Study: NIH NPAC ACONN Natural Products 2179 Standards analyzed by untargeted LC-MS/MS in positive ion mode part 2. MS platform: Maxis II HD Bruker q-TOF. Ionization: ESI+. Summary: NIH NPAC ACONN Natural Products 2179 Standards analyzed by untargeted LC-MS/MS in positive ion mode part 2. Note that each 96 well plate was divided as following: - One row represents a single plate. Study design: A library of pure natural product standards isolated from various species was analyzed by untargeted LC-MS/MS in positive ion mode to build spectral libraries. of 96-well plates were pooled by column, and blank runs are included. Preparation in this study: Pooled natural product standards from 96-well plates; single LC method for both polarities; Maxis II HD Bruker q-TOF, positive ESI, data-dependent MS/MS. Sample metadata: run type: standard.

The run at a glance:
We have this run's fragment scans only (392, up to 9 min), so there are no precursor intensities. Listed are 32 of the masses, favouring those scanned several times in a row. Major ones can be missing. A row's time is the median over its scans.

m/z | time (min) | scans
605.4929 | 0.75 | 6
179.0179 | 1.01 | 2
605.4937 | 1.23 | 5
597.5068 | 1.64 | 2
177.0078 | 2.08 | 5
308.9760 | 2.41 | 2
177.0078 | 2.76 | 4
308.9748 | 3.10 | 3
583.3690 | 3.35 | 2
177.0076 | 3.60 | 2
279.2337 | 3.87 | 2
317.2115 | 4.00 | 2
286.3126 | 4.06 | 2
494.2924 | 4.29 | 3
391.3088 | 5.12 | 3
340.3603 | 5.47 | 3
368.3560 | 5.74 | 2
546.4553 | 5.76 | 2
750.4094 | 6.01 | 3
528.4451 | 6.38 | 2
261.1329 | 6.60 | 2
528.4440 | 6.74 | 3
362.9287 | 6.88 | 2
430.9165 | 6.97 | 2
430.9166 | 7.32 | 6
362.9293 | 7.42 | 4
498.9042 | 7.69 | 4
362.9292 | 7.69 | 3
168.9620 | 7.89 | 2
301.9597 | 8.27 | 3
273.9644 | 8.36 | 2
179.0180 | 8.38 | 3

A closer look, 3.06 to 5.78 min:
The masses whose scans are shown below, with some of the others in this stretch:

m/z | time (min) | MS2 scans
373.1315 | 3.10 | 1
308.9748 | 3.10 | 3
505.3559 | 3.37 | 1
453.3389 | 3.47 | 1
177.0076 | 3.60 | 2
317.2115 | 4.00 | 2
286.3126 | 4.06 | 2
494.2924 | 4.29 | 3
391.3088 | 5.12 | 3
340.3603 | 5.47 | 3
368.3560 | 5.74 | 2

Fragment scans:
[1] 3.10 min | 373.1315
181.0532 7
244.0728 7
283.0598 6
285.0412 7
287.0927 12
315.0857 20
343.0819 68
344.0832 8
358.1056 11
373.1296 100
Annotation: Ion C20H21O7+, likely [M+H]+ of C20H20O7; structure open.

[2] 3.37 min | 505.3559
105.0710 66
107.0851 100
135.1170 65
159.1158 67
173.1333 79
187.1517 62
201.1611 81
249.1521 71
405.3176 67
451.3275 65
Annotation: Composition C30H49O6+; not identified further.

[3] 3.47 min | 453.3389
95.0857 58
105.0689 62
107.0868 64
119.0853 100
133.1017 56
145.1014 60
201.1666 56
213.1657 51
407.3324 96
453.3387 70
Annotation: Composition C30H45O3+; not identified further. Likely class: Prenol lipids.

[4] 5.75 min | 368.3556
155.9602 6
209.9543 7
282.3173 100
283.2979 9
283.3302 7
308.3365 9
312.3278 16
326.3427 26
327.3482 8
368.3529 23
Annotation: Composition C23H46NO2+; not identified further.

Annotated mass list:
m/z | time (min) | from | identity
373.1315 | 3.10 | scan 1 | probably C20H20O7 [M+H]+
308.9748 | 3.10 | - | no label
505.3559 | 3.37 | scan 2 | C30H49O6+
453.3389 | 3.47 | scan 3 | C30H45O3+
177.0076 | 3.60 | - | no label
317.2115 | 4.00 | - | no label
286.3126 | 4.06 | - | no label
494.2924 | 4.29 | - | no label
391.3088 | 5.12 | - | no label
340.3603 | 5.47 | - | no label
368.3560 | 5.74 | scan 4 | C23H46NO2+